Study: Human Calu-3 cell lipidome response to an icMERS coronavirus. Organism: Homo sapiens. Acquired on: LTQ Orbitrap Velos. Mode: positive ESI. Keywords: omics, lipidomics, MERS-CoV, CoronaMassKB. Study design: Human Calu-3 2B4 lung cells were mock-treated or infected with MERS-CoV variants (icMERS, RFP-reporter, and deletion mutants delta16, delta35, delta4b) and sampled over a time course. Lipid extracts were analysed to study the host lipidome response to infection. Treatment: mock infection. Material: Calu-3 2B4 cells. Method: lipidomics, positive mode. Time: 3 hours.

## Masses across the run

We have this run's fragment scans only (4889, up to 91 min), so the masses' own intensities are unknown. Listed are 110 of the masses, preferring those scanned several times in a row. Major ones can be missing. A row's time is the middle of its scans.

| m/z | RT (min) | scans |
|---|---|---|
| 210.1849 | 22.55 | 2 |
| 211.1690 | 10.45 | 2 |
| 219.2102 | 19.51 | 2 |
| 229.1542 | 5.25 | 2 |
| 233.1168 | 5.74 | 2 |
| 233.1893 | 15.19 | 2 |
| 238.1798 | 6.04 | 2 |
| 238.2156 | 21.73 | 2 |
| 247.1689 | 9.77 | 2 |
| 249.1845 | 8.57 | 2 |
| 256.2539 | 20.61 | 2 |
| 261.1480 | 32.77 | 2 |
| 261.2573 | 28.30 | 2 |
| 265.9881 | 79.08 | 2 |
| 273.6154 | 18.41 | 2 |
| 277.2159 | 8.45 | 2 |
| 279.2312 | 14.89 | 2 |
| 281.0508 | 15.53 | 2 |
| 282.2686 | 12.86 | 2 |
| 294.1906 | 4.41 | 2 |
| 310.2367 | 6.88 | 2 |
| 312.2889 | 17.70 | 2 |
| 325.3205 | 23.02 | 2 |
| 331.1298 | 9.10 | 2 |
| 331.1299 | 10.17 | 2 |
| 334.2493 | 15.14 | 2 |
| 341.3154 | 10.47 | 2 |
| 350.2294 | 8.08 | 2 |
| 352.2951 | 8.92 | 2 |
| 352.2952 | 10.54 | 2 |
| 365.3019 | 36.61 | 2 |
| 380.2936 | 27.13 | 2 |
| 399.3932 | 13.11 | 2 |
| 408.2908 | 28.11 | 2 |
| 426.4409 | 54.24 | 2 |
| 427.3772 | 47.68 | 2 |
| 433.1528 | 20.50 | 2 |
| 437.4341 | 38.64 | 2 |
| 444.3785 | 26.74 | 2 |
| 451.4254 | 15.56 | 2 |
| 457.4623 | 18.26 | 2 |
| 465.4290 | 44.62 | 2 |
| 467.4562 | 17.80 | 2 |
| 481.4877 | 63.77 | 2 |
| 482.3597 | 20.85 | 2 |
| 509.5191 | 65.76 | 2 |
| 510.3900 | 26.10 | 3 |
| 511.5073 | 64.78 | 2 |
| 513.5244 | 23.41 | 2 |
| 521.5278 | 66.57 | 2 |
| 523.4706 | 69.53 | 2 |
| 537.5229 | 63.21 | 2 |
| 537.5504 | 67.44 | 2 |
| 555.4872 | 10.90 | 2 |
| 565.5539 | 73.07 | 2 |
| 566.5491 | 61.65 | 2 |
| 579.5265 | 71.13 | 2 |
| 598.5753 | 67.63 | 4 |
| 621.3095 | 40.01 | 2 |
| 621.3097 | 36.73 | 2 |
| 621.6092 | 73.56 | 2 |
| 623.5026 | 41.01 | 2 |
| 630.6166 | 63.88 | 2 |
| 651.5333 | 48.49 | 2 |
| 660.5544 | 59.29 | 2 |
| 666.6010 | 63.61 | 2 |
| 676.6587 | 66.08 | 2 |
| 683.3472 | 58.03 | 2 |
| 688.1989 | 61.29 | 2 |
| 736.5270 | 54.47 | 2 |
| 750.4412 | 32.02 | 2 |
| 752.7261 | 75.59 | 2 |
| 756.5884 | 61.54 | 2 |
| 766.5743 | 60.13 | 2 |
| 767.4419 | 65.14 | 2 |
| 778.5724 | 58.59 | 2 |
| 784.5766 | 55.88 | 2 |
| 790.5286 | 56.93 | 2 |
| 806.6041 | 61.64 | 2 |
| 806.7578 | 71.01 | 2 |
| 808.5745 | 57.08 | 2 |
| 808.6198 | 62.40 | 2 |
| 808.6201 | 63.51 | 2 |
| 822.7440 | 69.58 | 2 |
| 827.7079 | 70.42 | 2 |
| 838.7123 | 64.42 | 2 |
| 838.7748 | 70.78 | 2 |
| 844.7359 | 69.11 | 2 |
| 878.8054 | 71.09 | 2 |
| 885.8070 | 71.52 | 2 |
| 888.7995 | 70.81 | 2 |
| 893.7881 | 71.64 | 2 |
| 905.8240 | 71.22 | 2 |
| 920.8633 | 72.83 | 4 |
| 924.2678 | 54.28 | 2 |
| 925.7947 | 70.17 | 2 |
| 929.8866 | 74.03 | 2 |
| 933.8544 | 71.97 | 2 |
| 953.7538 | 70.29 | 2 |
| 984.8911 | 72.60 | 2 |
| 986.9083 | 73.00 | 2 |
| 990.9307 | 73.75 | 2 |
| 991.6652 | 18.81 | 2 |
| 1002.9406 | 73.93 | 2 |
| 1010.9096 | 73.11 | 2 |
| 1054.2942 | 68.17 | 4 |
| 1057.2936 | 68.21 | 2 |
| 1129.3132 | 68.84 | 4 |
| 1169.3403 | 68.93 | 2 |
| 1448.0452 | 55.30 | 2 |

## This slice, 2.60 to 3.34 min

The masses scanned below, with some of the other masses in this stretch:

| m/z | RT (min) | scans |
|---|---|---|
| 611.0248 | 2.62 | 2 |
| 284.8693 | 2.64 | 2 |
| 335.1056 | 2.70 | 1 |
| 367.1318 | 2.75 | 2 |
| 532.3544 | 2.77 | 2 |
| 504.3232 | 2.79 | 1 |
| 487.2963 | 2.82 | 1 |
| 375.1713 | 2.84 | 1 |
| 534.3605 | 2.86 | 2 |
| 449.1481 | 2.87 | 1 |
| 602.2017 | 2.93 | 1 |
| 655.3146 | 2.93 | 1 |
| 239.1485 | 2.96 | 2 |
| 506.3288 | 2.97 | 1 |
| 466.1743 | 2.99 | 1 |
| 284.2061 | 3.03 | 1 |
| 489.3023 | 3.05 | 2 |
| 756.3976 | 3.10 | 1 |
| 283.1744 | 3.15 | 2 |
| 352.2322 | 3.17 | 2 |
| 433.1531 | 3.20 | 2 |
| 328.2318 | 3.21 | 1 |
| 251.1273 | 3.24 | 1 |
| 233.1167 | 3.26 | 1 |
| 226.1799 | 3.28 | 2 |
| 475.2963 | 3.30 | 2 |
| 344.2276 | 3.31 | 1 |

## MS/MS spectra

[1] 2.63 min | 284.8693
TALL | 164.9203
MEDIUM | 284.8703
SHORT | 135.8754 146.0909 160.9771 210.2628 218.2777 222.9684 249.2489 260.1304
Reads as inorganic or metal-containing ion.

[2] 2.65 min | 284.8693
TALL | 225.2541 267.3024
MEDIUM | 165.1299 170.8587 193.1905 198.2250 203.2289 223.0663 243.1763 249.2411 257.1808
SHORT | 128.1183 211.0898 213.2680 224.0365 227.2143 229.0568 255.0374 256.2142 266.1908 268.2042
Reads as inorganic or metal-containing ion. This scan alone may not settle the call.

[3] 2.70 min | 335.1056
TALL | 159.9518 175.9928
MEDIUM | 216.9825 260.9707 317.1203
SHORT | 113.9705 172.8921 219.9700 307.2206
Ion formula probably C16H19N2O4S+. This scan alone may not settle the call. Much of the strong signal is not assigned to this ion.

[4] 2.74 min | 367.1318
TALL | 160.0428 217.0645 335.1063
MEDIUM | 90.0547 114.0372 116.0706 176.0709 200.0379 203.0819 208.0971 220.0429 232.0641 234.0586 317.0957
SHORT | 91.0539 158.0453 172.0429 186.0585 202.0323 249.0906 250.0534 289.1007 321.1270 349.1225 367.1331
[M+H]+ of C17H22N2O5S, probably COC(=O)C(NC(=O)Cc1ccccc1)C1NC(C(=O)O)C(C)(C)S1.
Fragment ions: 367.1331 C17H23N2O5S+ precursor; 335.1063 C16H19N2O4S+ loss of CH4O; 317.0957 C16H17N2O3S+; 234.0586 C12H12NO2S+; 232.0641 C9H14NO4S+ (piece *C(C(=O)OC)C1NC(C(=O)O)C(C)(C)S1); 220.0429 C11H10NO2S+; 208.0971 C11H14NO3+ (piece *C(NC(=O)Cc1ccccc1)C(=O)OC); 203.0819 C11H11N2O2+; 200.0379 C8H10NO3S+; 176.0709 C10H10NO2+; 160.0428 C6H10NO2S+ (piece *C1NC(C(=O)O)C(C)(C)S1); 116.0706 C5H10NO2+; 114.0372 C5H8NS+; 90.0547 C3H8NO2+
Chance of each structure for C17H22N2O5S [M+H]+: COC(=O)C(NC(=O)Cc1ccccc1)C1NC(C(=O)O)C(C)(C)S1, p=0.72; something else, p=0.28

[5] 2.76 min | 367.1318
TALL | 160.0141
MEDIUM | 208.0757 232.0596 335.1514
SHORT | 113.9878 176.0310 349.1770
The ion is C17H23N2O5S+. This scan alone may not settle the call.

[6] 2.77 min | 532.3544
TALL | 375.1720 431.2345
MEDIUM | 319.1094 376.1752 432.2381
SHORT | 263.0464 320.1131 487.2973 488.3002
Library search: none. Formula candidates: C31H51NO4P+ 0.16.

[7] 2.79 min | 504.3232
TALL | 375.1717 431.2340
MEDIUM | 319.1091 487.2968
Ion formula probably C29H47NO4P+.
Fragment ions: 487.2968 C29H44O4P+ loss of NH3; 431.2340 C25H36O4P+ loss of C4H11N; 375.1717 C21H28O4P+; 319.1091 C17H20O4P+
Chance of each structure for C29H43O4P [M+NH4]+: CC(C)(C)c1cc2c(c(C(C)(C)C)c1)OP(=O)(O)Oc1c(cc(C(C)(C)C)cc1C(C)(C)C)C2, p=0.47; something else, p=0.53

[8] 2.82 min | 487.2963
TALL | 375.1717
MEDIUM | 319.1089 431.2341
Tentatively CC(C)(C)c1cc2c(c(C(C)(C)C)c1)OP(=O)(O)Oc1c(cc(C(C)(C)C)cc1C(C)(C)C)C2 (C29H43O4P, [M+H]+).
Fragment ions: 431.2341 C25H36O4P+ loss of C4H8; 375.1717 C21H28O4P+; 319.1089 C17H20O4P+
Chance of each structure for C29H43O4P [M+H]+: CC(C)(C)c1cc2c(c(C(C)(C)C)c1)OP(=O)(O)Oc1c(cc(C(C)(C)C)cc1C(C)(C)C)C2, p=0.53; CC(C)(C)c1ccc2c(C(C)(C)C)c1Cc1c(C(C)(C)C)ccc(c1C(C)(C)C)OP(=O)(O)O2, p=0.04; COP1(=O)Oc2c(cc(C(C)(C)C)cc2C(C)(C)C)-c2cc(C(C)(C)C)cc(C(C)(C)C)c2O1, p=0.04; CC(C)(C)c1cc2c(c(C(C)(C)C)c1)Cc1c(cc(C(C)(C)C)cc1C(C)(C)C)OP(=O)(O)O2, p=0.04; something else, p=0.35

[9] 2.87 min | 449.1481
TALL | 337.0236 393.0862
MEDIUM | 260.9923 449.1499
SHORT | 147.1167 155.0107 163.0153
Ion formula probably C19H31O8P2+. This scan alone may not settle the call.
Fragment ions: 449.1499 C19H31O8P2+ precursor; 393.0862 C15H23O8P2+ loss of C4H8; 337.0236 C11H15O8P2+; 260.9923 C5H11O8P2+
Chance of each structure for C19H30O8P2 [M+H]+: CC(C)(C)c1ccc(OP2(=O)OCC3(COP(=O)(O)OC3)CO2)c(C(C)(C)C)c1, p=0.32; something else, p=0.68

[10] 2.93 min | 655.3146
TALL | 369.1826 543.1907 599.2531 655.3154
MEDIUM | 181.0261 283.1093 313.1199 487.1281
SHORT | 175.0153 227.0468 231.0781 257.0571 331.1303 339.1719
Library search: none. Formula candidates: C33H53O9P2+ 0.30. Neutral losses: C4H8 to 599.2531.

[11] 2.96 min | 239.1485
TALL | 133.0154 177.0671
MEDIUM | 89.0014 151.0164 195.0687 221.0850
The ion is C10H23O6+. This scan alone may not settle the call. Much of the strong signal is not assigned to this ion.

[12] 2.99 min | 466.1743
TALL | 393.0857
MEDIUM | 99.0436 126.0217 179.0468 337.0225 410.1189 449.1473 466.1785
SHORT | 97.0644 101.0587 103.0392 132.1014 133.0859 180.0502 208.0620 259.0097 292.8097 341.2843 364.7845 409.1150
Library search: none. No formula scored well. Neutral losses: NH3 to 449.1473. Small ions: 99.0436 C5H7O2+.

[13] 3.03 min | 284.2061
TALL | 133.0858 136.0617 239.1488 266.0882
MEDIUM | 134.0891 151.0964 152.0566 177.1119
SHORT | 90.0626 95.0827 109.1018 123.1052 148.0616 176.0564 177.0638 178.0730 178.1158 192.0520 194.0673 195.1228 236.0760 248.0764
Ion formula probably C12H30NO6+.

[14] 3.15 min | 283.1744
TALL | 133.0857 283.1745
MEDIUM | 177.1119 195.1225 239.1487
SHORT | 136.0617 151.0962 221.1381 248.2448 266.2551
The ion is C12H27O7+. Likely class: Organooxygen compounds.
Fragment ions: 283.1745 C12H27O7+ precursor; 239.1487 C10H23O6+ loss of C2H4O; 195.1225 C8H19O5+ loss of C4H8O2; 177.1119 C8H17O4+; 133.0857 C6H13O3+

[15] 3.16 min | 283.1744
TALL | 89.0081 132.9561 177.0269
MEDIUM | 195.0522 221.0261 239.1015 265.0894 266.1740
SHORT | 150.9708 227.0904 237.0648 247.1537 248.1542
The ion is C12H27O7+. This scan alone may not settle the call. Much of the strong signal is not assigned to this ion.

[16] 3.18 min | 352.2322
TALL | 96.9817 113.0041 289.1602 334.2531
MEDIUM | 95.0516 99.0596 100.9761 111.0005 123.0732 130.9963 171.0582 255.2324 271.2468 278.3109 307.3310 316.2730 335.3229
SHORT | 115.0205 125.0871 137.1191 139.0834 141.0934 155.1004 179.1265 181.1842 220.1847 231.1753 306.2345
The ion is C16H34NO7+. This scan alone may not settle the call. Much of the strong signal is not assigned to this ion.

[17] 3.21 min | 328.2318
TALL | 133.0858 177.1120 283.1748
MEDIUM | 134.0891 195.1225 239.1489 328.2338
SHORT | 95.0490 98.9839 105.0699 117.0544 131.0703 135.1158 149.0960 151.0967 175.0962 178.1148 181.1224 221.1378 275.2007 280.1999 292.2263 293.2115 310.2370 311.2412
Ion C14H34NO7+, likely [M+NH4]+ of C14H30O7; structure open. Likely class: Organooxygen compounds.
Fragment ions: 328.2338 C14H34NO7+ precursor; 283.1748 C12H27O7+ loss of C2H7N; 239.1489 C10H23O6+ loss of C4H11NO; 195.1225 C8H19O5+; 177.1120 C8H17O4+; 133.0858 C6H13O3+
Chance of each structure for C14H30O7 [M+NH4]+: CCOCCOCCOCCOCCOCCOCCO, p=0.47; something else, p=0.53

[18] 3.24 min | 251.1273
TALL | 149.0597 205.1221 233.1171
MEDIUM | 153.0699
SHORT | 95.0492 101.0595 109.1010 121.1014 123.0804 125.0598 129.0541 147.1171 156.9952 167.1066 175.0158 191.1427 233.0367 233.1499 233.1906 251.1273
Ion C14H19O4+, likely [M+H]+ of C14H18O4; structure open.
Fragment ions: 251.1273 C14H19O4+ precursor; 233.1171 C14H17O3+ loss of H2O; 205.1221 C13H17O2+ loss of CH2O2; 153.0699 C12H9+; 149.0597 C9H9O2+; 123.0804 C8H11O+
Chance of each structure for C14H18O4 [M+H]+: 5-(4-ethoxyphenyl)-3-methyl-5-oxopentanoic acid, CCOc1ccc(C(=O)CC(C)CC(=O)O)cc1, p=0.22; 6-(4-ethoxyphenyl)-6-oxohexanoic acid, CCOc1ccc(C(=O)CCCCC(=O)O)cc1, p=0.17; something else, p=0.61

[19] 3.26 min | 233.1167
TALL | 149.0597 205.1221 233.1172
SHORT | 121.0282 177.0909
Comes out with scan 18, and together they fit one molecule, C14H18O4, as [M+H]+ there and [M+H-H2O]+ here. Tentatively 5-(4-ethoxyphenyl)-3-methyl-5-oxopentanoic acid, CCOc1ccc(C(=O)CC(C)CC(=O)O)cc1 or a related isomer (C14H18O4, [M+H-H2O]+).
Fragment ions: 233.1172 C14H17O3+ precursor; 205.1221 C13H17O2+ loss of CO; 149.0597 C9H9O2+ loss of C5H8O
Chance of each structure for C14H18O4 [M+H-H2O]+: 5-(4-ethoxyphenyl)-3-methyl-5-oxopentanoic acid, CCOc1ccc(C(=O)CC(C)CC(=O)O)cc1, p=0.29; something else, p=0.71

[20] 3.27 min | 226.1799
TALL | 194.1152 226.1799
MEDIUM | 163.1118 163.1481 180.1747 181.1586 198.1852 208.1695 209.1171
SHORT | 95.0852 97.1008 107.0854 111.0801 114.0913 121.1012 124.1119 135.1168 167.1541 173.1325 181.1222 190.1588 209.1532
Ion formula probably C13H24NO2+.

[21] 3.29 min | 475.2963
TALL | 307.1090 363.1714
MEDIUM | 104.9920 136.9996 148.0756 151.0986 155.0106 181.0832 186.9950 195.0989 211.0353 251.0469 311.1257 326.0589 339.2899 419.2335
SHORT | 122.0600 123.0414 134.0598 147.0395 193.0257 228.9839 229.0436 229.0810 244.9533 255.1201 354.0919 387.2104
Ion C28H44O4P+, likely [M+H]+ of C28H43O4P; structure open. This scan alone may not settle the call.
Fragment ions: 419.2335 C24H36O4P+ loss of C4H8; 363.1714 C20H28O4P+; 307.1090 C16H20O4P+; 251.0469 C12H12O4P+; 136.9996 C3H6O4P+
Chance of each structure for C28H43O4P [M+H]+: bis(2,4-ditert-butylphenyl) hydrogen phosphate, CC(C)(C)c1ccc(OP(=O)(O)Oc2ccc(C(C)(C)C)cc2C(C)(C)C)c(C(C)(C)C)c1, p=0.34; bis(4-tert-butylphenyl) 2-ethylhexyl phosphate, CCCCC(CC)COP(=O)(Oc1ccc(C(C)(C)C)cc1)Oc1ccc(C(C)(C)C)cc1, p=0.09; CC(C)(C)CC(C)(C)c1ccc(OP(=O)(O)Oc2ccc(C(C)(C)CC(C)(C)C)cc2)cc1, p=0.05; something else, p=0.52

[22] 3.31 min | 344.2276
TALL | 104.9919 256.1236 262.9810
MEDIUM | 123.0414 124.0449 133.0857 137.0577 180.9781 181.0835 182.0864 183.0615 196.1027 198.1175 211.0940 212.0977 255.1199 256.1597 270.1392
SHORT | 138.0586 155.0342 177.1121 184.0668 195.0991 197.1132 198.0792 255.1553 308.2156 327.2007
The ion is C14H34NO8+. Much of the strong signal is not assigned to this ion.

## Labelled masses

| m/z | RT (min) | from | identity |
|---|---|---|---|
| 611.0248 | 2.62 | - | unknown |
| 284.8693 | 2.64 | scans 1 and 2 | probably an inorganic or metal-containing ion |
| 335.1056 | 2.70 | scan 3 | tentatively C16H19N2O4S+ (the spectrum may be mixed) |
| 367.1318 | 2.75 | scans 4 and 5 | likely COC(=O)C(NC(=O)Cc1ccccc1)C1NC(C(=O)O)C(C)(C)S1, C17H22N2O5S [M+H]+ |
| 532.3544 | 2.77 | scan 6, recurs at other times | unknown (perhaps background, or a peak's tail) |
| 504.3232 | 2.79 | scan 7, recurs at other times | tentatively C29H47NO4P+ (perhaps background, or a peak's tail) |
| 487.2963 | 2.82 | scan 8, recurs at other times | tentatively CC(C)(C)c1cc2c(c(C(C)(C)C)c1)OP(=O)(O)Oc1c(cc(C(C)(C)C)cc1C(C)(C)C)C2, C29H43O4P [M+H]+, usually a lab contaminant (perhaps background, or a peak's tail) |
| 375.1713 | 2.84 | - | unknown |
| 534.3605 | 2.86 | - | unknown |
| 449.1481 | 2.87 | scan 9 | tentatively C19H31O8P2+ |
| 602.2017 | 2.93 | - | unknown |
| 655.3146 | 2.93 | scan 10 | unknown |
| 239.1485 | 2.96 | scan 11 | probably C10H23O6+ (the spectrum may be mixed) |
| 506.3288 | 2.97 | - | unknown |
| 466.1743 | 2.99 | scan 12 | unknown |
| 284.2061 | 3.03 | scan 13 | tentatively C12H30NO6+ |
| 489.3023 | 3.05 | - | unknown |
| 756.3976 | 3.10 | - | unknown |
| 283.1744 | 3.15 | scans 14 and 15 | C12H27O7+ |
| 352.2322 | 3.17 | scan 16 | probably C16H34NO7+ (the spectrum may be mixed) |
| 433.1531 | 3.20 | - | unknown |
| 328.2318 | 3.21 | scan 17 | probably C14H30O7 [M+NH4]+ |
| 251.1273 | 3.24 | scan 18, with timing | probably [M+H]+ of the molecule that gives 233.1167 (C14H18O4) |
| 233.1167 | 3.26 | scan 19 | tentatively 5-(4-ethoxyphenyl)-3-methyl-5-oxopentanoic acid or an isomer, C14H18O4 [M+H-H2O]+ |
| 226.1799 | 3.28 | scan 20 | tentatively C13H24NO2+ |
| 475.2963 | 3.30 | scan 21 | probably C28H43O4P [M+H]+ |
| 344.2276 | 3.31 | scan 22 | probably C14H34NO8+ (the spectrum may be mixed) |

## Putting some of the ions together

- At 3.26 min, 2 masses probably come from one molecule, tentatively 5-(4-ethoxyphenyl)-3-methyl-5-oxopentanoic acid or an isomer (C14H18O4): 233.1167 [M+H-H2O]+ and 251.1273 [M+H]+.